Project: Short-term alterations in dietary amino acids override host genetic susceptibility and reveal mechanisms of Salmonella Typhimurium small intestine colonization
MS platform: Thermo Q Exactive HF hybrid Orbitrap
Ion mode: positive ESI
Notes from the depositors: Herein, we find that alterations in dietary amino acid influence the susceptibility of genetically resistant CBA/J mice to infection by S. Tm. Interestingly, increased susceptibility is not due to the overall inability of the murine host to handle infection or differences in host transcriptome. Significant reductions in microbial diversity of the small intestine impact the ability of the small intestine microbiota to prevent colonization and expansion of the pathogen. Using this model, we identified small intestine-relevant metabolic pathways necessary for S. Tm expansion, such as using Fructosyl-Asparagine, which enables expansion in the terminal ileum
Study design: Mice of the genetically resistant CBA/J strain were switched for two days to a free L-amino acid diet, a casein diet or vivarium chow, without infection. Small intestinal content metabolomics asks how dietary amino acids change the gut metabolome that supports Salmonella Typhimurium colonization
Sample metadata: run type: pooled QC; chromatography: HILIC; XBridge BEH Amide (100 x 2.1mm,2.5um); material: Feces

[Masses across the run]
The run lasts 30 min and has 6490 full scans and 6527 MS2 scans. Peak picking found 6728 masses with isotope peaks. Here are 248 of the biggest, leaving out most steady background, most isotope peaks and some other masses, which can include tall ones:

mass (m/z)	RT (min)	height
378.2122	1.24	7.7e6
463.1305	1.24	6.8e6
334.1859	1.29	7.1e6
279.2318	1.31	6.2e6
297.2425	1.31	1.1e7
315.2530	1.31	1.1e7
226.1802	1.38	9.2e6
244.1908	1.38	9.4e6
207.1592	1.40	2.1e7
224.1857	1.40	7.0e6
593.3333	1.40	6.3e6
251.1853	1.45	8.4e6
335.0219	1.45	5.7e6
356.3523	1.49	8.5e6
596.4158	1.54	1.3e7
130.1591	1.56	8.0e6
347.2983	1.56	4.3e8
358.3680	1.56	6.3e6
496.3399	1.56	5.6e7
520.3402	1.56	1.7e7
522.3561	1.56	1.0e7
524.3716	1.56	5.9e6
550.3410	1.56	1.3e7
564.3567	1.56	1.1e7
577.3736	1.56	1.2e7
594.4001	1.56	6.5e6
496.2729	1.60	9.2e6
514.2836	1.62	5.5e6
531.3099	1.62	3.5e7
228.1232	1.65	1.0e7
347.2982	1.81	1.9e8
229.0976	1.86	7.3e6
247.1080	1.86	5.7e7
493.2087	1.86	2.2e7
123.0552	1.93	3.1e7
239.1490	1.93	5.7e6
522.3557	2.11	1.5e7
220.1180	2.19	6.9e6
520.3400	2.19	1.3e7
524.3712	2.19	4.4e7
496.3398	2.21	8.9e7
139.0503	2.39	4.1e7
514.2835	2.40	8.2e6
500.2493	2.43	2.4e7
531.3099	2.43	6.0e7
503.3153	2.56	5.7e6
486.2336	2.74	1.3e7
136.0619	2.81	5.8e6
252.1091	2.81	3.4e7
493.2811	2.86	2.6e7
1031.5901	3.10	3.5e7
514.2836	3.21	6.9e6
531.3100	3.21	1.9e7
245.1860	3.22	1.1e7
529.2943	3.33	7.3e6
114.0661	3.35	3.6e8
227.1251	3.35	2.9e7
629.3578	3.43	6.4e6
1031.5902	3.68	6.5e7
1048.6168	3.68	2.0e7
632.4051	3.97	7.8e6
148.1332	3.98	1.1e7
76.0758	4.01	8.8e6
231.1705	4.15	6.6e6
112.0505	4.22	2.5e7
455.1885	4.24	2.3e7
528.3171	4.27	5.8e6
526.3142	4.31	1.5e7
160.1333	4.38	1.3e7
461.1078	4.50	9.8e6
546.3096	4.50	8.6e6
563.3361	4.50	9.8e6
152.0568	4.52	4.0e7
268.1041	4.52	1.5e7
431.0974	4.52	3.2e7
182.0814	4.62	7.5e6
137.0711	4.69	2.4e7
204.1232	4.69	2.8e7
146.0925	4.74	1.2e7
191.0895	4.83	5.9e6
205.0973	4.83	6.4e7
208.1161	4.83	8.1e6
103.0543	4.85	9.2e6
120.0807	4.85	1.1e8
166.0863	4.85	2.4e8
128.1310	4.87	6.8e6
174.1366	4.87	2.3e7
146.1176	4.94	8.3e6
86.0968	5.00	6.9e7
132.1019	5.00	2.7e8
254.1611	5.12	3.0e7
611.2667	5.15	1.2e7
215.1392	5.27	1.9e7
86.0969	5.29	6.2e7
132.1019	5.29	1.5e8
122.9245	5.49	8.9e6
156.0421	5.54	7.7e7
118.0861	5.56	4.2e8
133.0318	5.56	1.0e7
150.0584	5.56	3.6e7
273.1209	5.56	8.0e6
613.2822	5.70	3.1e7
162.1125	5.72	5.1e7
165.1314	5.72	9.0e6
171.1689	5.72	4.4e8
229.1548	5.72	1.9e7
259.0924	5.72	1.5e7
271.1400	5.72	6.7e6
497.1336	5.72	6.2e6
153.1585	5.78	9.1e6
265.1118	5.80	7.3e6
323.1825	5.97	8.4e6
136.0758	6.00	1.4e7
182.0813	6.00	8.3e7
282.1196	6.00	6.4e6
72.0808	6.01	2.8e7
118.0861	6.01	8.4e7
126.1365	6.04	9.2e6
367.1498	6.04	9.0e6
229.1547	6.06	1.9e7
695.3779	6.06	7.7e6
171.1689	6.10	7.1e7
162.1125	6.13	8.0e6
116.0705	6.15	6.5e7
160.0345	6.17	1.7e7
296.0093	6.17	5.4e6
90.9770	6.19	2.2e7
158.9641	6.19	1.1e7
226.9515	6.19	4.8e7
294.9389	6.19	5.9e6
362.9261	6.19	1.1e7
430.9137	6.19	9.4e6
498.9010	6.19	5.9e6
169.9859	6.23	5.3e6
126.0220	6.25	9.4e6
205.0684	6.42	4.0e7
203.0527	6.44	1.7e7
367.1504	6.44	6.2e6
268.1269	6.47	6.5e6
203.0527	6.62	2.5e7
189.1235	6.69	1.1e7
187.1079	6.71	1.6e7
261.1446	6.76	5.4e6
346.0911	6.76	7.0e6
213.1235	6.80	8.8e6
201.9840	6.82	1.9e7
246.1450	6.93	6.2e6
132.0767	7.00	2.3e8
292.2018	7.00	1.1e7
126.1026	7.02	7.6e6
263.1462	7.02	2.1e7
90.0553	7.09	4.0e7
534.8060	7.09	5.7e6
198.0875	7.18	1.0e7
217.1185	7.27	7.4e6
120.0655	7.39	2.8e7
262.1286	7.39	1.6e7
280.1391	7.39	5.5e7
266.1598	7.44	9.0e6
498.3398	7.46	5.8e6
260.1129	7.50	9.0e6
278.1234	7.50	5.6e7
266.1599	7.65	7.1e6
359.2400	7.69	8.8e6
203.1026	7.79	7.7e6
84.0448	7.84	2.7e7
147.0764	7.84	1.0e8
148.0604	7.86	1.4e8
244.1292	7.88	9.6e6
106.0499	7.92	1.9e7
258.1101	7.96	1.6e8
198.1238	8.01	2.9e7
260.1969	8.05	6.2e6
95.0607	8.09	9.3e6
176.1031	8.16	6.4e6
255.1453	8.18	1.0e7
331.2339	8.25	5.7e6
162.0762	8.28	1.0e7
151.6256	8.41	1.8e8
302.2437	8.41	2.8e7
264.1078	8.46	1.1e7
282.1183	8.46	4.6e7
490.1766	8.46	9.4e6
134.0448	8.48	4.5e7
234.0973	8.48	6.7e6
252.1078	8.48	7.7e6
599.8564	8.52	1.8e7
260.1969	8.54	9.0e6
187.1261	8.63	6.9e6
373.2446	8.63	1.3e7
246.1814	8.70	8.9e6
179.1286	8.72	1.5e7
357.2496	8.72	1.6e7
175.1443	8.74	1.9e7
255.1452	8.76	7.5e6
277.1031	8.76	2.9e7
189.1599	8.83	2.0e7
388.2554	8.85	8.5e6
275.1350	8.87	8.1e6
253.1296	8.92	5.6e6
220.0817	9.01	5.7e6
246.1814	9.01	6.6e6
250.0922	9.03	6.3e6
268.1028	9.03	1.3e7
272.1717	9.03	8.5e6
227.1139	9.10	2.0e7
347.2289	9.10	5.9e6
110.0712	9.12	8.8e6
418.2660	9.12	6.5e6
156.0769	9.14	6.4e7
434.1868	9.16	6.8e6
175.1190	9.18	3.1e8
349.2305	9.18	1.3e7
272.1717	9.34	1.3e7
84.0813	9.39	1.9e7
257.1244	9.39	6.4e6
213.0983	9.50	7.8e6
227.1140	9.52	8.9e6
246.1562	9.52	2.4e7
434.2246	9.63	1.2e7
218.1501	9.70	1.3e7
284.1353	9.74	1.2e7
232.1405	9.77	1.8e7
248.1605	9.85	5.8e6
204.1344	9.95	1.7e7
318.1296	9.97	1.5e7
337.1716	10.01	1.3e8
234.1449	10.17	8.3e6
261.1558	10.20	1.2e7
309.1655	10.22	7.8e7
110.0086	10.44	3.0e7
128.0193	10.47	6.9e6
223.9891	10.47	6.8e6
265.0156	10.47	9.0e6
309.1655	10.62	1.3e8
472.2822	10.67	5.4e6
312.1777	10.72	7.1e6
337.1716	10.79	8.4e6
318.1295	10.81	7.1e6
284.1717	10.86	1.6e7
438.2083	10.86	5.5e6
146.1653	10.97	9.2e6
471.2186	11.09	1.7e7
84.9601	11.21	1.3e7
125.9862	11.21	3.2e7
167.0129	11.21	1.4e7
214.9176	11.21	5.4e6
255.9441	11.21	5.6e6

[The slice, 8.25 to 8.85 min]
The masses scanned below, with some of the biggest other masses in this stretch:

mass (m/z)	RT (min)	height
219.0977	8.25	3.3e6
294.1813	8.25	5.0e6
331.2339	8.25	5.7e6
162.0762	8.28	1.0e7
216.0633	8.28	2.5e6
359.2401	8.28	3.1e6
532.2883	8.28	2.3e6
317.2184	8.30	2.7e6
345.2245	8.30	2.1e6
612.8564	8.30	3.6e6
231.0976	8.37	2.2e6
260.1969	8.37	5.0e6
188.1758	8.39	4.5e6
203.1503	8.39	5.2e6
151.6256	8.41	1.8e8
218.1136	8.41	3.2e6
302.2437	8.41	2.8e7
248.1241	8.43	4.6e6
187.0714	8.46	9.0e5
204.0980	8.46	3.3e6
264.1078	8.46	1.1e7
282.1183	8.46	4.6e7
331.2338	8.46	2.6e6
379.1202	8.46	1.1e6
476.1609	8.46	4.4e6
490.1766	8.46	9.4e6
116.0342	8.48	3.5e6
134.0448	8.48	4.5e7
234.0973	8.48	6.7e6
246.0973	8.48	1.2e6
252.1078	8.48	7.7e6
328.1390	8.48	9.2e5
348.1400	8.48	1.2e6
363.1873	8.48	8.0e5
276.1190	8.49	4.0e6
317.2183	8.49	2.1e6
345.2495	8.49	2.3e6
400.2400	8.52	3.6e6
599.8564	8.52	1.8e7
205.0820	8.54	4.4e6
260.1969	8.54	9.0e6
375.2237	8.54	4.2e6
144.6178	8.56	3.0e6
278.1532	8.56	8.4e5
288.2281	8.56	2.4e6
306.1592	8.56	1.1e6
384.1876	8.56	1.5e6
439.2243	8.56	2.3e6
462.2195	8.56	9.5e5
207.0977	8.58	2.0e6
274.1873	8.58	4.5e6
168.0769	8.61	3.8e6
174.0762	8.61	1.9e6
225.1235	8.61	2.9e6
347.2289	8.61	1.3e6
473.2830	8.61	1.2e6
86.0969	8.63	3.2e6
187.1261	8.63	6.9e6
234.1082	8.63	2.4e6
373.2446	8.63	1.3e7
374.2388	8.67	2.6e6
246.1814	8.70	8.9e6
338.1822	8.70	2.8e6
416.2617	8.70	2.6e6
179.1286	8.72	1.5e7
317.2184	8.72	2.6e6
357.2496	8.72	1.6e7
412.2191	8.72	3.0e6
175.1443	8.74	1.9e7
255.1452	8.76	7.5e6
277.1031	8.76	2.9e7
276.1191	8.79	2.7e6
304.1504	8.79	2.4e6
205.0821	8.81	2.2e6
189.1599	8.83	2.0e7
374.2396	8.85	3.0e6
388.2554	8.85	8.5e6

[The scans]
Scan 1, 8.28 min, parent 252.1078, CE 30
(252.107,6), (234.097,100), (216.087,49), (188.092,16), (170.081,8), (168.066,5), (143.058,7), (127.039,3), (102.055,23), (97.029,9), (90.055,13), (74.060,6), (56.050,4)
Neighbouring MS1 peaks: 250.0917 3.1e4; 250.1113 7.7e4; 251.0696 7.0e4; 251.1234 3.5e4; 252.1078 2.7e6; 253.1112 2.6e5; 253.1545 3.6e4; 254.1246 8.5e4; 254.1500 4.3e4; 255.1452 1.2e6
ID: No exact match. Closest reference: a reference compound, O=CC(NCC(O)CO)C(O)C(O)C(O)CO ([M+H]+ 254.1234), shifted by -2.0157 (-H2). So [M+H]+ of C9H17NO7. The formula is firmer than the structure.
Peak formulas, by exact mass: 74.060: C3H8NO+; 90.055: C3H8NO2+; 97.029: C5H5O2+; 102.055: C4H8NO2+; 127.039: C6H7O3+; 168.066: C8H10NO3+; 170.081: C8H12NO3+; 188.092: C8H14NO4+; 216.087: C9H14NO5+; 234.097: C9H16NO6+; 252.107: C9H18NO7+ (precursor)

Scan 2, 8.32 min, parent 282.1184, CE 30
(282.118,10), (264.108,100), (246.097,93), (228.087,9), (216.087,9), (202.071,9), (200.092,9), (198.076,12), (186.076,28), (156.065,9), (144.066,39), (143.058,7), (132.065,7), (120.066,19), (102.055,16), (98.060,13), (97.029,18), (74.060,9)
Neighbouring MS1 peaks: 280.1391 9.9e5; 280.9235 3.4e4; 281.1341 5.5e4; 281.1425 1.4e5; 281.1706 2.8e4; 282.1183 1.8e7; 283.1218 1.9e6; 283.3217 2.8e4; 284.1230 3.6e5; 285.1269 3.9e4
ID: Likely formula C10H19NO8 ([M+H]+, ion C10H20NO8+). (p = 1.00).
Peak formulas, by exact mass: 74.060: C3H8NO+; 97.029: C5H5O2+; 98.060: C5H8NO+; 102.055: C4H8NO2+; 120.066: C4H10NO3+; 132.065: C5H10NO3+; 144.066: C6H10NO3+; 156.065: C7H10NO3+; 186.076: C8H12NO4+; 198.076: C9H12NO4+; 200.092: C9H14NO4+; 202.071: C8H12NO5+; 216.087: C9H14NO5+; 228.087: C10H14NO5+; 246.097: C10H16NO6+; 264.108: C10H18NO7+; 282.118: C10H20NO8+ (precursor)
Structure candidates for C10H19NO8 [M+H]+, most likely first: CC(O)C(NCC1(O)OCC(O)C(O)C1O)C(=O)O 9%; CC(O)C(NCC(=O)C(O)C(O)C(O)CO)C(=O)O 6%; CC(O)C(NC(C=O)C(O)C(O)C(O)CO)C(=O)O (in silico) 6%; N-(1-Deoxy-1-fructosyl)threonine, CC(O)C(NCC1(O)OC(CO)C(O)C1O)C(=O)O 4%; other 75%

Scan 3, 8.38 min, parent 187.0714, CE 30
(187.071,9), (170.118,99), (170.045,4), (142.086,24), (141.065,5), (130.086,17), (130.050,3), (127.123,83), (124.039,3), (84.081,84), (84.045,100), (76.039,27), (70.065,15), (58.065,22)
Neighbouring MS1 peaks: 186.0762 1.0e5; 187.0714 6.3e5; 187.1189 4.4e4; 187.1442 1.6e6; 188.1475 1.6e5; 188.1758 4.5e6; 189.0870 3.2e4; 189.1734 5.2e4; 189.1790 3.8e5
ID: Best ion formula, uncertain: C7H11N2O4+. (p = 0.59) Class: Carboxylic acids and derivatives. The spectrum may be mixed.
Peak formulas, by exact mass: 58.065: C3H8N+; 70.065: C4H8N+; 76.039: C2H6NO2+; 84.045: C4H6NO+; 84.081: C5H10N+; 141.065: C6H9N2O2+; 187.071: C7H11N2O4+ (precursor)

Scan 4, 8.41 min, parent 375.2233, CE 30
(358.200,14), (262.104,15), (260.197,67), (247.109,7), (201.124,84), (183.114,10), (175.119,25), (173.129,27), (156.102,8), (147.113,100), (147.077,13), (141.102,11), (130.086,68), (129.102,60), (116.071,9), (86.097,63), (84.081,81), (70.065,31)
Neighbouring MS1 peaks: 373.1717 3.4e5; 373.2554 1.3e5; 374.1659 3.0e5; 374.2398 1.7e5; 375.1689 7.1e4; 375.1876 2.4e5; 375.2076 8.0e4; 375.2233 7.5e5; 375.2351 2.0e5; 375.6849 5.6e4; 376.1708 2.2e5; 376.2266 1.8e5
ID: Candidate ion formulas, none certain: C16H31N4O6+ 0.66. The first would be C16H30N4O6 as [M+H]+. Under C16H31N4O6+: fragment formulas: 262.104 C9H16N3O6+, 260.197 C12H26N3O3+, 247.109 C13H15N2O3+, 201.124 C9H17N2O3+, 183.114 C9H15N2O2+, 175.119 C6H15N4O2+, 173.129 C8H17N2O2+, 156.102 C8H14NO2+, 147.113 C6H15N2O2+, 147.077 C5H11N2O3+, 141.102 C7H13N2O+, 130.086 C6H12NO2+, 129.102 C6H13N2O+, 116.071 C5H10NO2+, 86.097 C5H12N+, 84.081 C5H10N+, 70.065 C4H8N+. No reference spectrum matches. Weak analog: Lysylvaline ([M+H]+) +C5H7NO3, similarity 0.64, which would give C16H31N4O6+.

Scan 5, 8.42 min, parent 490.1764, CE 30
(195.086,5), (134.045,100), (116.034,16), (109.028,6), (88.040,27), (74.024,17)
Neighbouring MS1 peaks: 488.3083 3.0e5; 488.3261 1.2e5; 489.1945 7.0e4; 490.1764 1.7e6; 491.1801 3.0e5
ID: Low-mass fragments fit 116.034 C4H6NO3+, 109.028 C6H5O2+, 88.040 C3H6NO2+, 74.024 C2H4NO2+. Candidate ion formulas, none certain: C21H34NO8P2+ 0.14. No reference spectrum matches.

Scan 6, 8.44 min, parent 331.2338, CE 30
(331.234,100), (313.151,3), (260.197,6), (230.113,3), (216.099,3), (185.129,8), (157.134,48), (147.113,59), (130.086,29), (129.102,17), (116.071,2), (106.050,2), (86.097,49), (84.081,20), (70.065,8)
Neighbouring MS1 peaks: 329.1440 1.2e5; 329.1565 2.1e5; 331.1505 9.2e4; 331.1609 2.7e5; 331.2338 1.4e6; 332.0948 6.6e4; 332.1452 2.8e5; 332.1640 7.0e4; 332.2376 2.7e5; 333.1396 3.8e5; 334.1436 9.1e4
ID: Tentatively alanylisoleucyllysine, CCC(C)C(NC(=O)C(C)N)C(=O)NC(CCCCN)C(=O)O or a related isomer (C15H30N4O4, [M+H]+). (p = 0.51). Class: Polypeptides.
Peak formulas, by exact mass: 70.065: C4H8N+; 84.081: C5H10N+; 86.097: C5H12N+; 116.071: C5H10NO2+; 129.102: C6H13N2O+; 130.086: C6H12NO2+; 147.113: C6H15N2O2+; 157.134: C8H17N2O+; 185.129: C9H17N2O2+; 216.099: C8H14N3O4+; 230.113: C9H16N3O4+; 260.197: C12H26N3O3+; 331.234: C15H31N4O4+ (precursor)
Structure candidates for C15H30N4O4 [M+H]+, most likely first: alanylisoleucyllysine, CCC(C)C(NC(=O)C(C)N)C(=O)NC(CCCCN)C(=O)O 8%; alanylleucyllysine, CC(C)CC(NC(=O)C(C)N)C(=O)NC(CCCCN)C(=O)O 6%; other 86%

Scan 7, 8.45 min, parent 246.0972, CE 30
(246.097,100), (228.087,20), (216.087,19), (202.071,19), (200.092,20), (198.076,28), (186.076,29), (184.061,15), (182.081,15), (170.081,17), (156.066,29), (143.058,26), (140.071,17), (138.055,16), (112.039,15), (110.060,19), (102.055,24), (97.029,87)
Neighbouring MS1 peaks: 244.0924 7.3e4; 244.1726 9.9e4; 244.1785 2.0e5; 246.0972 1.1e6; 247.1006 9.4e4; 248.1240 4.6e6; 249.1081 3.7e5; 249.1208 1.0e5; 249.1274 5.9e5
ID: Elutes with scan 2, and the two masses fit one molecule, C10H19NO8, as [M+H]+ there and [M+H-2H2O]+ here. That would make the ion C10H16NO6+.
Peak formulas, by exact mass: 97.029: C5H5O2+; 102.055: C4H8NO2+; 110.060: C6H8NO+; 112.039: C5H6NO2+; 138.055: C7H8NO2+; 140.071: C7H10NO2+; 156.066: C7H10NO3+; 170.081: C8H12NO3+; 182.081: C9H12NO3+; 184.061: C8H10NO4+; 186.076: C8H12NO4+; 198.076: C9H12NO4+; 200.092: C9H14NO4+; 202.071: C8H12NO5+; 216.087: C9H14NO5+; 228.087: C10H14NO5+; 246.097: C10H16NO6+ (precursor)

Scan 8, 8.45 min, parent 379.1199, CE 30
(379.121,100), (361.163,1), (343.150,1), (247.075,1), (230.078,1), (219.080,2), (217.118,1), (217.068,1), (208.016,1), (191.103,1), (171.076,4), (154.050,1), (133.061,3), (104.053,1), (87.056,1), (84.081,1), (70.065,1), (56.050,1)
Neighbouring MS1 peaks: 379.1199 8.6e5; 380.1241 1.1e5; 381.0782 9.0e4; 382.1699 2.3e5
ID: Losses from the precursor: C6H10O5 to 217.068. Low-mass fragments fit 171.076 C7H11N2O3+, 154.050 C7H8NO3+, 87.056 C3H7N2O+, 70.065 C4H8N+, 56.050 C3H6N+. No formula scored well. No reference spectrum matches.

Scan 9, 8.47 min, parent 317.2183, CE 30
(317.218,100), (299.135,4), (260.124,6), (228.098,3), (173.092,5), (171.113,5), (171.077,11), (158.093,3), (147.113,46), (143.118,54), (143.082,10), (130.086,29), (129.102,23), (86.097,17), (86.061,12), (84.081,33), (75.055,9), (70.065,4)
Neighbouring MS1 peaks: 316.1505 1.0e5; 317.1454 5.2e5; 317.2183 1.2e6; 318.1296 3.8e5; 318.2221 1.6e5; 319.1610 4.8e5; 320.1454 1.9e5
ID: Tentatively glycylisoleucyllysine, CCC(C)C(NC(=O)CN)C(=O)NC(CCCCN)C(=O)O or a related isomer (C14H28N4O4, [M+H]+). (p = 0.51). Class: Polypeptides.
Peak formulas, by exact mass: 70.065: C4H8N+; 75.055: C2H7N2O+; 84.081: C5H10N+; 86.061: C4H8NO+; 86.097: C5H12N+; 129.102: C6H13N2O+; 130.086: C6H12NO2+; 143.082: C6H11N2O2+; 143.118: C7H15N2O+; 147.113: C6H15N2O2+; 158.093: C6H12N3O2+; 171.077: C7H11N2O3+; 171.113: C8H15N2O2+; 173.092: C7H13N2O3+; 317.218: C14H29N4O4+ (precursor)
Structure candidates for C14H28N4O4 [M+H]+, most likely first: glycylisoleucyllysine, CCC(C)C(NC(=O)CN)C(=O)NC(CCCCN)C(=O)O 9%; glycylleucyllysine, CC(C)CC(NC(=O)CN)C(=O)NC(CCCCN)C(=O)O 4%; other 87%

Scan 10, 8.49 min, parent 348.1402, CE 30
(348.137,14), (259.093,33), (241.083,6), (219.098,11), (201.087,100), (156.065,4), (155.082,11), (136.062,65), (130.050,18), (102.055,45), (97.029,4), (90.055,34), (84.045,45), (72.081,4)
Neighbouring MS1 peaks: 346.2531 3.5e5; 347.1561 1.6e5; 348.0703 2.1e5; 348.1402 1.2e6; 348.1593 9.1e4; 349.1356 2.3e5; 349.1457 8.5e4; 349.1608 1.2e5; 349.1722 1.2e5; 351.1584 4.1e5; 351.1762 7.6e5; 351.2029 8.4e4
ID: Likely formula C13H21N3O8 ([M+H]+, ion C13H22N3O8+). (p = 1.00). Class: Carboxylic acids and derivatives.
Peak formulas, by exact mass: 84.045: C4H6NO+; 90.055: C3H8NO2+; 97.029: C5H5O2+; 102.055: C4H8NO2+; 130.050: C5H8NO3+; 155.082: C7H11N2O2+; 201.087: C8H13N2O4+; 219.098: C8H15N2O5+; 259.093: C10H15N2O6+; 348.137: C13H22N3O8+ (precursor)

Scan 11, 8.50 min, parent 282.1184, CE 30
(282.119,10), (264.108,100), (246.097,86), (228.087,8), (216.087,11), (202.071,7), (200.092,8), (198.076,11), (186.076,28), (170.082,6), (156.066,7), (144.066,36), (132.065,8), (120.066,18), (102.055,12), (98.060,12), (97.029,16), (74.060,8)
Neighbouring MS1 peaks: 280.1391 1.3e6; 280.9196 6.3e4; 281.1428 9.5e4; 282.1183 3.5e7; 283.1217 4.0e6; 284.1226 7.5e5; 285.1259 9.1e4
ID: Likely formula C10H19NO8 ([M+H]+, ion C10H20NO8+). (p = 1.00).
Peak formulas, by exact mass: 74.060: C3H8NO+; 97.029: C5H5O2+; 98.060: C5H8NO+; 102.055: C4H8NO2+; 120.066: C4H10NO3+; 132.065: C5H10NO3+; 144.066: C6H10NO3+; 156.066: C7H10NO3+; 170.082: C8H12NO3+; 186.076: C8H12NO4+; 198.076: C9H12NO4+; 200.092: C9H14NO4+; 202.071: C8H12NO5+; 216.087: C9H14NO5+; 228.087: C10H14NO5+; 246.097: C10H16NO6+; 264.108: C10H18NO7+; 282.119: C10H20NO8+ (precursor)
Structure candidates for C10H19NO8 [M+H]+, most likely first: CC(O)C(NCC1(O)OCC(O)C(O)C1O)C(=O)O 9%; CC(O)C(NCC(=O)C(O)C(O)C(O)CO)C(=O)O 6%; CC(O)C(NC(C=O)C(O)C(O)C(O)CO)C(=O)O (in silico) 6%; N-(1-Deoxy-1-fructosyl)threonine, CC(O)C(NCC1(O)OC(CO)C(O)C1O)C(=O)O 4%; other 75%

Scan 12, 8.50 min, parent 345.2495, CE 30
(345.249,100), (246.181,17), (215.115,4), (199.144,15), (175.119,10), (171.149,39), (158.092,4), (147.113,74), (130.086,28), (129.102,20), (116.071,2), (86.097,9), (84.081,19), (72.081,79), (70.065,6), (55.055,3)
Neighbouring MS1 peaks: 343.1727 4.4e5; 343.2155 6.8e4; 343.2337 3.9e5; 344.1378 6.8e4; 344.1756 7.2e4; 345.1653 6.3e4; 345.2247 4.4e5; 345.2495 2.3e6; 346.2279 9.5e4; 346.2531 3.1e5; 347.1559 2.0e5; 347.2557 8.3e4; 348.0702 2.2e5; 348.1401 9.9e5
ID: Tentatively valylvalyllysine, CC(C)C(N)C(=O)NC(C(=O)NC(CCCCN)C(=O)O)C(C)C or a related isomer (C16H32N4O4, [M+H]+). (p = 0.66). Class: Polypeptides.
Peak formulas, by exact mass: 70.065: C4H8N+; 72.081: C4H10N+; 84.081: C5H10N+; 86.097: C5H12N+; 129.102: C6H13N2O+; 130.086: C6H12NO2+; 147.113: C6H15N2O2+; 158.092: C6H12N3O2+; 171.149: C9H19N2O+; 175.119: C6H15N4O2+; 199.144: C10H19N2O2+; 215.115: C8H15N4O3+; 246.181: C11H24N3O3+; 345.249: C16H33N4O4+ (precursor)

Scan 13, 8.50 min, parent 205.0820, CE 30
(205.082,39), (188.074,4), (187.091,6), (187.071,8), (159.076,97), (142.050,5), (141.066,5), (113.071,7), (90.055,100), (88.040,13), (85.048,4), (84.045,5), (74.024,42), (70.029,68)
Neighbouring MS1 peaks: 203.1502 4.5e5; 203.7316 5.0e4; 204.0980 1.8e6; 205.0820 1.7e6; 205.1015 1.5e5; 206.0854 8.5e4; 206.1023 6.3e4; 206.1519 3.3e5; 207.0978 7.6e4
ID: Likely formula C7H12N2O5 ([M+H]+, ion C7H13N2O5+). (p = 0.96).
Peak formulas, by exact mass: 70.029: C3H4NO+; 74.024: C2H4NO2+; 84.045: C4H6NO+; 88.040: C3H6NO2+; 90.055: C3H8NO2+; 113.071: C5H9N2O+; 141.066: C6H9N2O2+; 142.050: C6H8NO3+; 159.076: C6H11N2O3+; 187.071: C7H11N2O4+; 205.082: C7H13N2O5+ (precursor)
Structure candidates for C7H12N2O5 [M+H]+, most likely first: beta-aspartyl-alanine, CC(NC(=O)CC(N)C(=O)O)C(=O)O 38%; aspartylalanine, CC(NC(=O)C(N)CC(=O)O)C(=O)O 14%; Ala-asp, CC(N)C(=O)NC(CC(=O)O)C(=O)O 3%; other 45%

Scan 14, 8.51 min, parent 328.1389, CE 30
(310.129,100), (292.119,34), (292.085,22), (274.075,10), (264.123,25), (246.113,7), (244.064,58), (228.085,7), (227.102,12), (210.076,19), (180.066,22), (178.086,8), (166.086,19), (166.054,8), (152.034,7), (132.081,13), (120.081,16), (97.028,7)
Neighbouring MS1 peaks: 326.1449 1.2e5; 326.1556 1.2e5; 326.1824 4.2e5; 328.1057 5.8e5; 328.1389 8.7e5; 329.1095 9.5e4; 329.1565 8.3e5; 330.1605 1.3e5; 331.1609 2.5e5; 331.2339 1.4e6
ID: Ion formula C15H22NO7+; adduct and structure open. (p = 0.91).
Peak formulas, by exact mass: 97.028: C5H5O2+; 120.081: C8H10N+; 132.081: C9H10N+; 152.034: C7H6NO3+; 166.086: C9H12NO2+; 178.086: C10H12NO2+; 180.066: C9H10NO3+; 210.076: C10H12NO4+; 246.113: C14H16NO3+; 264.123: C14H18NO4+; 292.119: C15H18NO5+; 310.129: C15H20NO6+
Structure candidates for C15H21NO7 [M+H]+, most likely first: O=CC(NC(Cc1ccccc1)C(=O)O)C(O)C(O)C(O)CO 14%; NC(Cc1ccccc1)C(=O)OC(C=O)C(O)C(O)C(O)CO 3%; other 83%

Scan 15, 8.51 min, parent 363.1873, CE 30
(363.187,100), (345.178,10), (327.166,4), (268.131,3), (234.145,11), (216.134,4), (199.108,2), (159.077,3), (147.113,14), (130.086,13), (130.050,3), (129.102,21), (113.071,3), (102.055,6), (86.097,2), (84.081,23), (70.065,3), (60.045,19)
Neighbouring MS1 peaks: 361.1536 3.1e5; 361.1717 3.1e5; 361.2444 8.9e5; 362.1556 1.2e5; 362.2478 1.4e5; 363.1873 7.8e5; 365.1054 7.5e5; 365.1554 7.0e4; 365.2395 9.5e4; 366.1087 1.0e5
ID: Likely formula C14H26N4O7 ([M+H]+, ion C14H27N4O7+). (p = 0.96). Class: Carboxylic acids and derivatives.
Peak formulas, by exact mass: 60.045: C2H6NO+; 70.065: C4H8N+; 84.081: C5H10N+; 86.097: C5H12N+; 102.055: C4H8NO2+; 113.071: C5H9N2O+; 129.102: C6H13N2O+; 130.050: C5H8NO3+; 130.086: C6H12NO2+; 147.113: C6H15N2O2+; 159.077: C6H11N2O3+; 199.108: C9H15N2O3+; 216.134: C9H18N3O3+; 234.145: C9H20N3O4+; 345.178: C14H25N4O6+; 363.187: C14H27N4O7+ (precursor)

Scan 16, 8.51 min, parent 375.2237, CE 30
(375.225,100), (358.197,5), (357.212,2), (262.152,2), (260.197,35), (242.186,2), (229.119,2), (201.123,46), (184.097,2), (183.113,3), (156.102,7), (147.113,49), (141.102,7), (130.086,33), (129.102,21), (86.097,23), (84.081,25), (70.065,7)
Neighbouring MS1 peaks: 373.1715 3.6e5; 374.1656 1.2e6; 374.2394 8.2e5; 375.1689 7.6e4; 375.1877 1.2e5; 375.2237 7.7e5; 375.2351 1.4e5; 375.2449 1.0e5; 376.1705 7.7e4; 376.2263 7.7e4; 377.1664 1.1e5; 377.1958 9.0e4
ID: Tentatively aspartylisoleucyllysine, CCC(C)C(NC(=O)C(N)CC(=O)O)C(=O)NC(CCCCN)C(=O)O or a related isomer (C16H30N4O6, [M+H]+). (p = 0.52). Class: Polypeptides.
Peak formulas, by exact mass: 70.065: C4H8N+; 84.081: C5H10N+; 86.097: C5H12N+; 129.102: C6H13N2O+; 130.086: C6H12NO2+; 141.102: C7H13N2O+; 147.113: C6H15N2O2+; 156.102: C8H14NO2+; 183.113: C9H15N2O2+; 201.123: C9H17N2O3+; 229.119: C10H17N2O4+; 242.186: C12H24N3O2+; 260.197: C12H26N3O3+; 358.197: C16H28N3O6+; 375.225: C16H31N4O6+ (precursor)
Structure candidates for C16H30N4O6 [M+H]+, most likely first: aspartylisoleucyllysine, CCC(C)C(NC(=O)C(N)CC(=O)O)C(=O)NC(CCCCN)C(=O)O 6%; aspartylleucyllysine, CC(C)CC(NC(=O)C(N)CC(=O)O)C(=O)NC(CCCCN)C(=O)O 4%; other 90%

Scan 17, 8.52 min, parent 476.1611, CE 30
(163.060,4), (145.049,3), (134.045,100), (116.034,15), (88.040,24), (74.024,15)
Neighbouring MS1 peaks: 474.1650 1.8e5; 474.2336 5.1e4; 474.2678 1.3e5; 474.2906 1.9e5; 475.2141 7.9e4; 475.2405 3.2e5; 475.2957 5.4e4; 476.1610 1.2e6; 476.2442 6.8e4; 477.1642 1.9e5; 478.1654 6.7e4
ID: Low-mass fragments fit 116.034 C4H6NO3+, 88.040 C3H6NO2+, 74.024 C2H4NO2+. No formula scored well. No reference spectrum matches.

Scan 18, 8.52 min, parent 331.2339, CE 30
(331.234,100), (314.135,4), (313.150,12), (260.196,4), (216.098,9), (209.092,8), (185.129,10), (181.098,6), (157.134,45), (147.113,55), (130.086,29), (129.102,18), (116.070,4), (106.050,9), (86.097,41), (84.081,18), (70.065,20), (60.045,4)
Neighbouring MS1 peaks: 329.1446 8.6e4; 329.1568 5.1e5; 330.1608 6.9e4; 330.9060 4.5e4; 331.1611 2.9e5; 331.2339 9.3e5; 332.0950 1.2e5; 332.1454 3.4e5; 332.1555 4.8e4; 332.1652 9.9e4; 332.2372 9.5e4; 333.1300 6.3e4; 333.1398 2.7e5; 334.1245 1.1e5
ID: Tentatively alanylisoleucyllysine, CCC(C)C(NC(=O)C(C)N)C(=O)NC(CCCCN)C(=O)O or a related isomer (C15H30N4O4, [M+H]+). (p = 0.51). Class: Polypeptides.
Peak formulas, by exact mass: 60.045: C2H6NO+; 70.065: C4H8N+; 84.081: C5H10N+; 86.097: C5H12N+; 106.050: C3H8NO3+; 116.070: C5H10NO2+; 129.102: C6H13N2O+; 130.086: C6H12NO2+; 147.113: C6H15N2O2+; 157.134: C8H17N2O+; 181.098: C9H13N2O2+; 185.129: C9H17N2O2+; 216.098: C8H14N3O4+; 331.234: C15H31N4O4+ (precursor)
Structure candidates for C15H30N4O4 [M+H]+, most likely first: alanylisoleucyllysine, CCC(C)C(NC(=O)C(C)N)C(=O)NC(CCCCN)C(=O)O 8%; alanylleucyllysine, CC(C)CC(NC(=O)C(C)N)C(=O)NC(CCCCN)C(=O)O 6%; other 86%

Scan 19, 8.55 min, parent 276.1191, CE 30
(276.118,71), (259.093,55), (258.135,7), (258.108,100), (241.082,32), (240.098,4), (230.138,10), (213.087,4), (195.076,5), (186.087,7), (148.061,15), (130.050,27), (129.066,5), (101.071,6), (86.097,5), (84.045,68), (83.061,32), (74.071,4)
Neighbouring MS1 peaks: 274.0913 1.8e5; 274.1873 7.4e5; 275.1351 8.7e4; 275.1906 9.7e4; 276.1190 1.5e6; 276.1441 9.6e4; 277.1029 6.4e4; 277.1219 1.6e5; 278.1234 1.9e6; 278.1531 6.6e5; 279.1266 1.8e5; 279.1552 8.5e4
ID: Tentatively Gln-Glu, NC(=O)CCC(N)C(=O)NC(CCC(=O)O)C(=O)O or a related isomer (C10H17N3O6, [M+H]+). (p = 0.53). Class: Carboxylic acids and derivatives.
Peak formulas, by exact mass: 83.061: C4H7N2+; 84.045: C4H6NO+; 86.097: C5H12N+; 101.071: C4H9N2O+; 129.066: C5H9N2O2+; 130.050: C5H8NO3+; 148.061: C5H10NO4+; 186.087: C7H12N3O3+; 195.076: C9H11N2O3+; 213.087: C9H13N2O4+; 240.098: C10H14N3O4+; 241.082: C10H13N2O5+; 258.108: C10H16N3O5+; 259.093: C10H15N2O6+; 276.118: C10H18N3O6+ (precursor)

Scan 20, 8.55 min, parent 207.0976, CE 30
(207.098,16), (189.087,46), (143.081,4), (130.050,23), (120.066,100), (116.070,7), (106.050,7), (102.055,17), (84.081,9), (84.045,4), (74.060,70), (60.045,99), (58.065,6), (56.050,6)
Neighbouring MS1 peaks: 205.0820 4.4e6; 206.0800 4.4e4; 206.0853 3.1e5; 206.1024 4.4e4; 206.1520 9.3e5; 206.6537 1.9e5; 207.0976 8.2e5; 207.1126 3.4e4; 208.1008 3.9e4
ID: [M+H]+ of C7H14N2O5; probably Serinylthreonine, CC(O)C(NC(=O)C(N)CO)C(=O)O or a near isomer. (p = 0.71). Class: Carboxylic acids and derivatives.
Peak formulas, by exact mass: 56.050: C3H6N+; 58.065: C3H8N+; 60.045: C2H6NO+; 74.060: C3H8NO+; 84.045: C4H6NO+; 84.081: C5H10N+; 102.055: C4H8NO2+; 106.050: C3H8NO3+; 116.070: C5H10NO2+; 120.066: C4H10NO3+; 130.050: C5H8NO3+; 189.087: C7H13N2O4+; 207.098: C7H15N2O5+ (precursor)

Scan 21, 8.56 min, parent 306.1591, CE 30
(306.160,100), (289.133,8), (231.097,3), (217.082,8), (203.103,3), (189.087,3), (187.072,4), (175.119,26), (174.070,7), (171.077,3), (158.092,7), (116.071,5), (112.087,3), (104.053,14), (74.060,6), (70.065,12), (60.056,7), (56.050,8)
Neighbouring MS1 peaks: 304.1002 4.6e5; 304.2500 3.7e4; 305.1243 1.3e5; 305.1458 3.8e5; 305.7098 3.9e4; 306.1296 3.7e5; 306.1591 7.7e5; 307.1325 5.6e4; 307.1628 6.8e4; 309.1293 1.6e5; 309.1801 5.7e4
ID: Likely formula C11H23N5O3S ([M+H]+, ion C11H24N5O3S+). (p = 0.90). Class: Carboxylic acids and derivatives.
Peak formulas, by exact mass: 56.050: C3H6N+; 70.065: C4H8N+; 74.060: C3H8NO+; 104.053: C4H10NS+; 112.087: C5H10N3+; 116.071: C5H10NO2+; 158.092: C6H12N3O2+; 171.077: C7H11N2O3+; 174.070: C6H12N3OS+; 175.119: C6H15N4O2+; 289.133: C11H21N4O3S+; 306.160: C11H24N5O3S+ (precursor)
Structure candidates for C11H23N5O3S [M+H]+, most likely first: methionylarginine, CSCCC(N)C(=O)NC(CCCNC(=N)N)C(=O)O 19%; Arginylmethionine, CSCCC(NC(=O)C(N)CCCNC(=N)N)C(=O)O 10%; other 71%

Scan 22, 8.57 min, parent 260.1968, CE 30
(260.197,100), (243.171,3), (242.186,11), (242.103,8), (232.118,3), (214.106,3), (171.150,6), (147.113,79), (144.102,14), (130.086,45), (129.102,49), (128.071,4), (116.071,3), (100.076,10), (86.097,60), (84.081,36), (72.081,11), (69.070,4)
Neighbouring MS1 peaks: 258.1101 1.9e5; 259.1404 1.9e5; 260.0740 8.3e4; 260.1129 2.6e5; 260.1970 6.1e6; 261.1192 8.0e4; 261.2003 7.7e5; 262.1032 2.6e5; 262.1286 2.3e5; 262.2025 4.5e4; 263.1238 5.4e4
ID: Ion formula C12H26N3O3+; adduct and structure open. (p = 1.00). Class: Carboxylic acids and derivatives. May be an in-source fragment.
Peak formulas, by exact mass: 69.070: C5H9+; 72.081: C4H10N+; 84.081: C5H10N+; 86.097: C5H12N+; 100.076: C5H10NO+; 128.071: C6H10NO2+; 129.102: C6H13N2O+; 130.086: C6H12NO2+; 144.102: C7H14NO2+; 147.113: C6H15N2O2+; 171.150: C9H19N2O+; 242.186: C12H24N3O2+; 260.197: C12H26N3O3+ (precursor)

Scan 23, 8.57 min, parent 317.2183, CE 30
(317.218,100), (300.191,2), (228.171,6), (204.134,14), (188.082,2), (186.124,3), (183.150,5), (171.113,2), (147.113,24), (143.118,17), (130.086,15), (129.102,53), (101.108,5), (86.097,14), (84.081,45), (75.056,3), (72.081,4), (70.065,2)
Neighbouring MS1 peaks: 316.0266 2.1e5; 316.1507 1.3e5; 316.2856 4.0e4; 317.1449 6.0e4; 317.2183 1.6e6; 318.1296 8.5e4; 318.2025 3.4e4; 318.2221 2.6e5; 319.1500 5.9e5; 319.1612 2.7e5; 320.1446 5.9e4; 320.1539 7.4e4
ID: Tentatively glycylisoleucyllysine, CCC(C)C(NC(=O)CN)C(=O)NC(CCCCN)C(=O)O or a related isomer (C14H28N4O4, [M+H]+). (p = 0.51). Class: Polypeptides.
Peak formulas, by exact mass: 72.081: C4H10N+; 75.056: C2H7N2O+; 84.081: C5H10N+; 86.097: C5H12N+; 101.108: C5H13N2+; 129.102: C6H13N2O+; 130.086: C6H12NO2+; 143.118: C7H15N2O+; 147.113: C6H15N2O2+; 171.113: C8H15N2O2+; 183.150: C10H19N2O+; 186.124: C8H16N3O2+; 204.134: C8H18N3O3+; 228.171: C11H22N3O2+; 317.218: C14H29N4O4+ (precursor)
Structure candidates for C14H28N4O4 [M+H]+, most likely first: glycylisoleucyllysine, CCC(C)C(NC(=O)CN)C(=O)NC(CCCCN)C(=O)O 9%; glycylleucyllysine, CC(C)CC(NC(=O)CN)C(=O)NC(CCCCN)C(=O)O 4%; other 87%

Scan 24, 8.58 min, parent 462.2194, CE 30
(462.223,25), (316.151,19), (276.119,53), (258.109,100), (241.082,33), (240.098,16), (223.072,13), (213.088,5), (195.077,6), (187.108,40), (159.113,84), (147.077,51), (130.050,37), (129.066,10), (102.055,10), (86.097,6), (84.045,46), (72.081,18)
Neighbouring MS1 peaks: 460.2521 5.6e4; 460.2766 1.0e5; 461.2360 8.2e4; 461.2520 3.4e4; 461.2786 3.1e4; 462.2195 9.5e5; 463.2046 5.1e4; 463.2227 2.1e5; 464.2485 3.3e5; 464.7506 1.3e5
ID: Likely formula C18H31N5O9 ([M+H]+, ion C18H32N5O9+). (p = 1.00). Class: Carboxylic acids and derivatives.
Peak formulas, by exact mass: 72.081: C4H10N+; 84.045: C4H6NO+; 86.097: C5H12N+; 102.055: C4H8NO2+; 129.066: C5H9N2O2+; 130.050: C5H8NO3+; 147.077: C5H11N2O3+; 159.113: C7H15N2O2+; 187.108: C8H15N2O3+; 195.077: C9H11N2O3+; 213.088: C9H13N2O4+; 223.072: C10H11N2O4+; 240.098: C10H14N3O4+; 241.082: C10H13N2O5+; 258.109: C10H16N3O5+; 276.119: C10H18N3O6+; 316.151: C13H22N3O6+; 462.223: C18H32N5O9+ (precursor)
Structure candidates for C18H31N5O9 [M+H]+, most likely first: CC(C)C(NC(=O)C(N)CO)C(=O)NC(CCC(=O)O)C(=O)NC(CCC(N)=O)C(=O)O (in silico) 13%; other 87%

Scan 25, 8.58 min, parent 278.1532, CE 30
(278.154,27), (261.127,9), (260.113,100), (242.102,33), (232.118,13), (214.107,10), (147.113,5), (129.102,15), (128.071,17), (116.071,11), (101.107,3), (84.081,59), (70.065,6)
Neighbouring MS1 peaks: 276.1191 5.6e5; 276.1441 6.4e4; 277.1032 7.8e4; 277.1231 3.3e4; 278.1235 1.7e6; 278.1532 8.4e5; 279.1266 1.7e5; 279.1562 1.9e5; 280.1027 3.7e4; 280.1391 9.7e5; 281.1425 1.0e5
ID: Low-mass fragments fit 147.113 C6H15N2O2+, 129.102 C6H13N2O+, 128.071 C6H10NO2+, 116.071 C5H10NO2+, 84.081 C5H10N+, 70.065 C4H8N+. No formula scored well. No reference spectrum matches. The spectrum may be mixed.

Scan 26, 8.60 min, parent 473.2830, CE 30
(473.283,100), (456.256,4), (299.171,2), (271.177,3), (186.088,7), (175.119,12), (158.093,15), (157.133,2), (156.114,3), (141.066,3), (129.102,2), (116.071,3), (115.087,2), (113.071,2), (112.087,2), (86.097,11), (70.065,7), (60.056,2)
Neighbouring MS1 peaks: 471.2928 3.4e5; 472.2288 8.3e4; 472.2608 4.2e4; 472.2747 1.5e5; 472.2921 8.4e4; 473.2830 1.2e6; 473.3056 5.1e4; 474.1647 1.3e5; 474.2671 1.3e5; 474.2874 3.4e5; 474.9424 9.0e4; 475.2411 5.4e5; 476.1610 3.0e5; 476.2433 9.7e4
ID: Likely formula C19H36N8O6 ([M+H]+, ion C19H37N8O6+). (p = 0.99). Class: Polypeptides.
Peak formulas, by exact mass: 70.065: C4H8N+; 86.097: C5H12N+; 112.087: C5H10N3+; 113.071: C5H9N2O+; 115.087: C5H11N2O+; 116.071: C5H10NO2+; 129.102: C6H13N2O+; 141.066: C6H9N2O2+; 156.114: C7H14N3O+; 157.133: C8H17N2O+; 158.093: C6H12N3O2+; 175.119: C6H15N4O2+; 186.088: C7H12N3O3+; 271.177: C12H23N4O3+; 299.171: C13H23N4O4+; 473.283: C19H37N8O6+ (precursor)

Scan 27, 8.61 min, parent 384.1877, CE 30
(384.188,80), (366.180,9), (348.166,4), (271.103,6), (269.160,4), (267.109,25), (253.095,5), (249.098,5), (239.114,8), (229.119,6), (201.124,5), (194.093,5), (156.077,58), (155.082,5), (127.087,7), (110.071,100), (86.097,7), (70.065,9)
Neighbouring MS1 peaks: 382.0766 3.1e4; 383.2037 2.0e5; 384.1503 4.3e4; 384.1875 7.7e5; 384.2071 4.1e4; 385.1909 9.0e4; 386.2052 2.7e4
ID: Tentatively CC(C)CC(N)C(=O)NC(CC(=O)O)C(=O)NC(Cc1cnc[nH]1)C(=O)O or a related isomer (C16H25N5O6, [M+H]+). (p = 0.50).
Peak formulas, by exact mass: 70.065: C4H8N+; 86.097: C5H12N+; 110.071: C5H8N3+; 127.087: C6H11N2O+; 155.082: C7H11N2O2+; 156.077: C6H10N3O2+; 194.093: C9H12N3O2+; 201.124: C9H17N2O3+; 229.119: C10H17N2O4+; 239.114: C10H15N4O3+; 249.098: C11H13N4O3+; 267.109: C11H15N4O4+; 269.160: C12H21N4O3+; 271.103: C10H15N4O5+; 384.188: C16H26N5O6+ (precursor)

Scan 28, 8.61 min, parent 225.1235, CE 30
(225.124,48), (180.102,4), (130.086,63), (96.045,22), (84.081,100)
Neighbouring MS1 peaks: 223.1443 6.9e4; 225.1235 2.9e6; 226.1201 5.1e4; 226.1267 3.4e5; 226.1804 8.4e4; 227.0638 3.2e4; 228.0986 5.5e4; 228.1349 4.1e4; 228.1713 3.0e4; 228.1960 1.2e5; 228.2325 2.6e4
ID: Ion formula C11H17N2O3+; adduct and structure open. (p = 1.00). Class: Carboxylic acids and derivatives.
Peak formulas, by exact mass: 84.081: C5H10N+; 96.045: C5H6NO+; 130.086: C6H12NO2+; 225.124: C11H17N2O3+ (precursor)

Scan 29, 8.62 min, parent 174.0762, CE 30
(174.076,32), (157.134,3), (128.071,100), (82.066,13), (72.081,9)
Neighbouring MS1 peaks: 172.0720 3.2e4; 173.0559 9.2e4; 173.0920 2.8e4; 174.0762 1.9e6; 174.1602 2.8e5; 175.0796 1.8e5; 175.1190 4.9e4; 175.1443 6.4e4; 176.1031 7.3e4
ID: Likely formula C7H11NO4 ([M+H]+, ion C7H12NO4+). (p = 0.96). Class: Carboxylic acids and derivatives.
Peak formulas, by exact mass: 72.081: C4H10N+; 82.066: C5H8N+; 128.071: C6H10NO2+; 174.076: C7H12NO4+ (precursor)

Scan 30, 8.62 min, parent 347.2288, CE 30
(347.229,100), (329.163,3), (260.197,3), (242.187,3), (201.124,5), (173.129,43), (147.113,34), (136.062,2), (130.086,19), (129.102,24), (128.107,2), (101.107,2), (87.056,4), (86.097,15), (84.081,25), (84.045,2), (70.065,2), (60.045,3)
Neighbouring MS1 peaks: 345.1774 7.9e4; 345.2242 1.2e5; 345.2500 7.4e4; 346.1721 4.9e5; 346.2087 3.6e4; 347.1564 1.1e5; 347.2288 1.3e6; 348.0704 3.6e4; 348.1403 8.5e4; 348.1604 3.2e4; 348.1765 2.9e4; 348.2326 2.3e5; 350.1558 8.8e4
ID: Likely formula C15H30N4O5 ([M+H]+, ion C15H31N4O5+). (p = 0.96). Class: Polypeptides.
Peak formulas, by exact mass: 60.045: C2H6NO+; 70.065: C4H8N+; 84.045: C4H6NO+; 84.081: C5H10N+; 86.097: C5H12N+; 87.056: C3H7N2O+; 101.107: C5H13N2+; 128.107: C7H14NO+; 129.102: C6H13N2O+; 130.086: C6H12NO2+; 147.113: C6H15N2O2+; 173.129: C8H17N2O2+; 201.124: C9H17N2O3+; 242.187: C12H24N3O2+; 260.197: C12H26N3O3+; 347.229: C15H31N4O5+ (precursor)
Structure candidates for C15H30N4O5 [M+H]+, most likely first: isoleucylseryllysine, CCC(C)C(N)C(=O)NC(CO)C(=O)NC(CCCCN)C(=O)O 13%; Leu-Ser-Lys, CC(C)CC(N)C(=O)NC(CO)C(=O)NC(CCCCN)C(=O)O 9%; serylisoleucyllysine, CCC(C)C(NC(=O)C(N)CO)C(=O)NC(CCCCN)C(=O)O 6%; serylleucyllysine, CC(C)CC(NC(=O)C(N)CO)C(=O)NC(CCCCN)C(=O)O 5%; other 67%

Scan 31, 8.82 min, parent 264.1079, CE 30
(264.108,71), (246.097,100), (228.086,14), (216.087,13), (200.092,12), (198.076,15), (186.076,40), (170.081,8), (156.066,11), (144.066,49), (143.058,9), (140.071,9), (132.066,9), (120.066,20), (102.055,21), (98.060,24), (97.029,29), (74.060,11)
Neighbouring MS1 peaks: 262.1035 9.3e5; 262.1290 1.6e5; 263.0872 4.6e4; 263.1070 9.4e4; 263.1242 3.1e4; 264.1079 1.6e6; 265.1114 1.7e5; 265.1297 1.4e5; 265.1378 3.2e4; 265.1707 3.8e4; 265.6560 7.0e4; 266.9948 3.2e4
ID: This mass peaks at the same time as that of scan 2, and the two masses fit one molecule, C10H19NO8, as [M+H]+ there and [M+H-H2O]+ here. That would make the ion C10H18NO7+.
Peak formulas, by exact mass: 74.060: C3H8NO+; 97.029: C5H5O2+; 98.060: C5H8NO+; 102.055: C4H8NO2+; 120.066: C4H10NO3+; 132.066: C5H10NO3+; 140.071: C7H10NO2+; 144.066: C6H10NO3+; 156.066: C7H10NO3+; 170.081: C8H12NO3+; 186.076: C8H12NO4+; 198.076: C9H12NO4+; 200.092: C9H14NO4+; 216.087: C9H14NO5+; 228.086: C10H14NO5+; 246.097: C10H16NO6+; 264.108: C10H18NO7+ (precursor)

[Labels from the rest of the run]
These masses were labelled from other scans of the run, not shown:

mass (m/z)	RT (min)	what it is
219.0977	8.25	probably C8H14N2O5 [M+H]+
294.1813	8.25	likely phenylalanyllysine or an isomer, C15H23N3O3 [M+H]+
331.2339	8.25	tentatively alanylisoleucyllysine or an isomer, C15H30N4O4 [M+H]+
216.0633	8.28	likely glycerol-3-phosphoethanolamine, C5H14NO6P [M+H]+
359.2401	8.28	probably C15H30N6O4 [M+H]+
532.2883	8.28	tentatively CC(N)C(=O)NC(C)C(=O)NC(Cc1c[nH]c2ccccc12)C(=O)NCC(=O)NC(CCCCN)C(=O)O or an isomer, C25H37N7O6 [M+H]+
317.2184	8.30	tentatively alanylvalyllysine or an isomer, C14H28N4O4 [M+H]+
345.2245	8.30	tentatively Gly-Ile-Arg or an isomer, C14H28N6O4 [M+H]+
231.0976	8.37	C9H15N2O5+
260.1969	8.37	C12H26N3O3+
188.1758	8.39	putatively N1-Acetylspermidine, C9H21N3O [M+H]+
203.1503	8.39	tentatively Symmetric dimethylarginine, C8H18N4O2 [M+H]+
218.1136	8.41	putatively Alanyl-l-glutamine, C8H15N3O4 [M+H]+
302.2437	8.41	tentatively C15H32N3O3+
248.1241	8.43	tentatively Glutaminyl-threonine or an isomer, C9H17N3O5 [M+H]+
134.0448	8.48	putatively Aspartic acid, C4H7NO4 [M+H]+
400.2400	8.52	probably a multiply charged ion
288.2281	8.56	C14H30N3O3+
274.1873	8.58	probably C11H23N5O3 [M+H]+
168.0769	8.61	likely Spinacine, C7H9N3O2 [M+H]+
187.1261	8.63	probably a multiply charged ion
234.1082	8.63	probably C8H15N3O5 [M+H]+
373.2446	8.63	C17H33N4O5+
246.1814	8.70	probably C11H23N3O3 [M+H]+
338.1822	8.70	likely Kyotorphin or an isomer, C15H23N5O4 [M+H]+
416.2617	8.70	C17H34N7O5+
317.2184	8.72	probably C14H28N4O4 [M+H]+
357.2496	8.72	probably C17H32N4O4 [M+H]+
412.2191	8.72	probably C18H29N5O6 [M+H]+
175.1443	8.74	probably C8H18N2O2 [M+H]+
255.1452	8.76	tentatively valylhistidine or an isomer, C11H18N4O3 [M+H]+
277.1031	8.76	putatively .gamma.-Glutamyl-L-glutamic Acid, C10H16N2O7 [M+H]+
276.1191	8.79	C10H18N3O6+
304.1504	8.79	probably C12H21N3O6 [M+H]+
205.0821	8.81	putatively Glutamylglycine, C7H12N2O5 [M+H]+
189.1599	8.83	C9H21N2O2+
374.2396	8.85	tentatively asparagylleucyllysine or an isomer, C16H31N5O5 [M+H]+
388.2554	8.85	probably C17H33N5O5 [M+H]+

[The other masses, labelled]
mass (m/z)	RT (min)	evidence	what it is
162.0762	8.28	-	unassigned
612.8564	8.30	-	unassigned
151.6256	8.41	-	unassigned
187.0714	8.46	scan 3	tentatively C7H11N2O4+ (the spectrum may be mixed)
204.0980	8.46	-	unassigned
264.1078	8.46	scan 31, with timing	probably [M+H-H2O]+ of the molecule that gives 282.1183 (C10H19NO8)
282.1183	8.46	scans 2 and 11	probably C10H19NO8 [M+H]+
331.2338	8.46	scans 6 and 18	tentatively alanylisoleucyllysine or an isomer, C15H30N4O4 [M+H]+
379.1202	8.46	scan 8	unassigned
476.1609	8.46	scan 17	unassigned
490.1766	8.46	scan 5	unassigned
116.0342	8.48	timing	probably [M+H-H2O]+ of the molecule that gives 134.0448 (putatively Aspartic acid)
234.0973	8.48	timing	probably [M+H-H2O]+ of the molecule that gives 252.1078 (C9H17NO7)
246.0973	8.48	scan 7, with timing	probably [M+H-2H2O]+ of the molecule that gives 282.1183 (C10H19NO8)
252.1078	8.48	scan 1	probably C9H17NO7 [M+H]+
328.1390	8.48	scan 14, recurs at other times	C15H22NO7+ (perhaps background, or a peak's tail)
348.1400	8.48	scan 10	probably C13H21N3O8 [M+H]+
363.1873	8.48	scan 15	probably C14H26N4O7 [M+H]+
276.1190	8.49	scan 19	tentatively Gln-Glu or an isomer, C10H17N3O6 [M+H]+
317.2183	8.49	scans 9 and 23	tentatively glycylisoleucyllysine or an isomer, C14H28N4O4 [M+H]+
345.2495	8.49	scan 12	tentatively valylvalyllysine or an isomer, C16H32N4O4 [M+H]+
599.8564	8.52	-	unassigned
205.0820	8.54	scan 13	probably C7H12N2O5 [M+H]+
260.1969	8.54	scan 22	C12H26N3O3+
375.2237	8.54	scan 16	tentatively aspartylisoleucyllysine or an isomer, C16H30N4O6 [M+H]+
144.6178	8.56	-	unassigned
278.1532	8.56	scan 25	unassigned
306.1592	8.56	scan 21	probably C11H23N5O3S [M+H]+
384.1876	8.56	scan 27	tentatively CC(C)CC(N)C(=O)NC(CC(=O)O)C(=O)NC(Cc1cnc[nH]1)C(=O)O or an isomer, C16H25N5O6 [M+H]+
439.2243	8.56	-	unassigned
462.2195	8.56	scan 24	probably C18H31N5O9 [M+H]+
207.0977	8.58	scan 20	likely Serinylthreonine or an isomer, C7H14N2O5 [M+H]+
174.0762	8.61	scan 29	probably C7H11NO4 [M+H]+
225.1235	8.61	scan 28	C11H17N2O3+
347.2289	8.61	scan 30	probably C15H30N4O5 [M+H]+
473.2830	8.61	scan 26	probably C19H36N8O6 [M+H]+
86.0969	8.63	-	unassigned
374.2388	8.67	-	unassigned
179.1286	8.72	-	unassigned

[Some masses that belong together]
- At 8.46 min, 3 masses probably come from one molecule, C10H19NO8: 282.1183 [M+H]+, 264.1078 [M+H-H2O]+ and 246.0973 [M+H-2H2O]+.
- At 8.48 min, 2 masses probably come from one molecule, putatively Aspartic acid (C4H7NO4): 134.0448 [M+H]+ and 116.0342 [M+H-H2O]+.
- At 8.48 min, 2 masses probably come from one molecule, C9H17NO7: 252.1078 [M+H]+ and 234.0973 [M+H-H2O]+.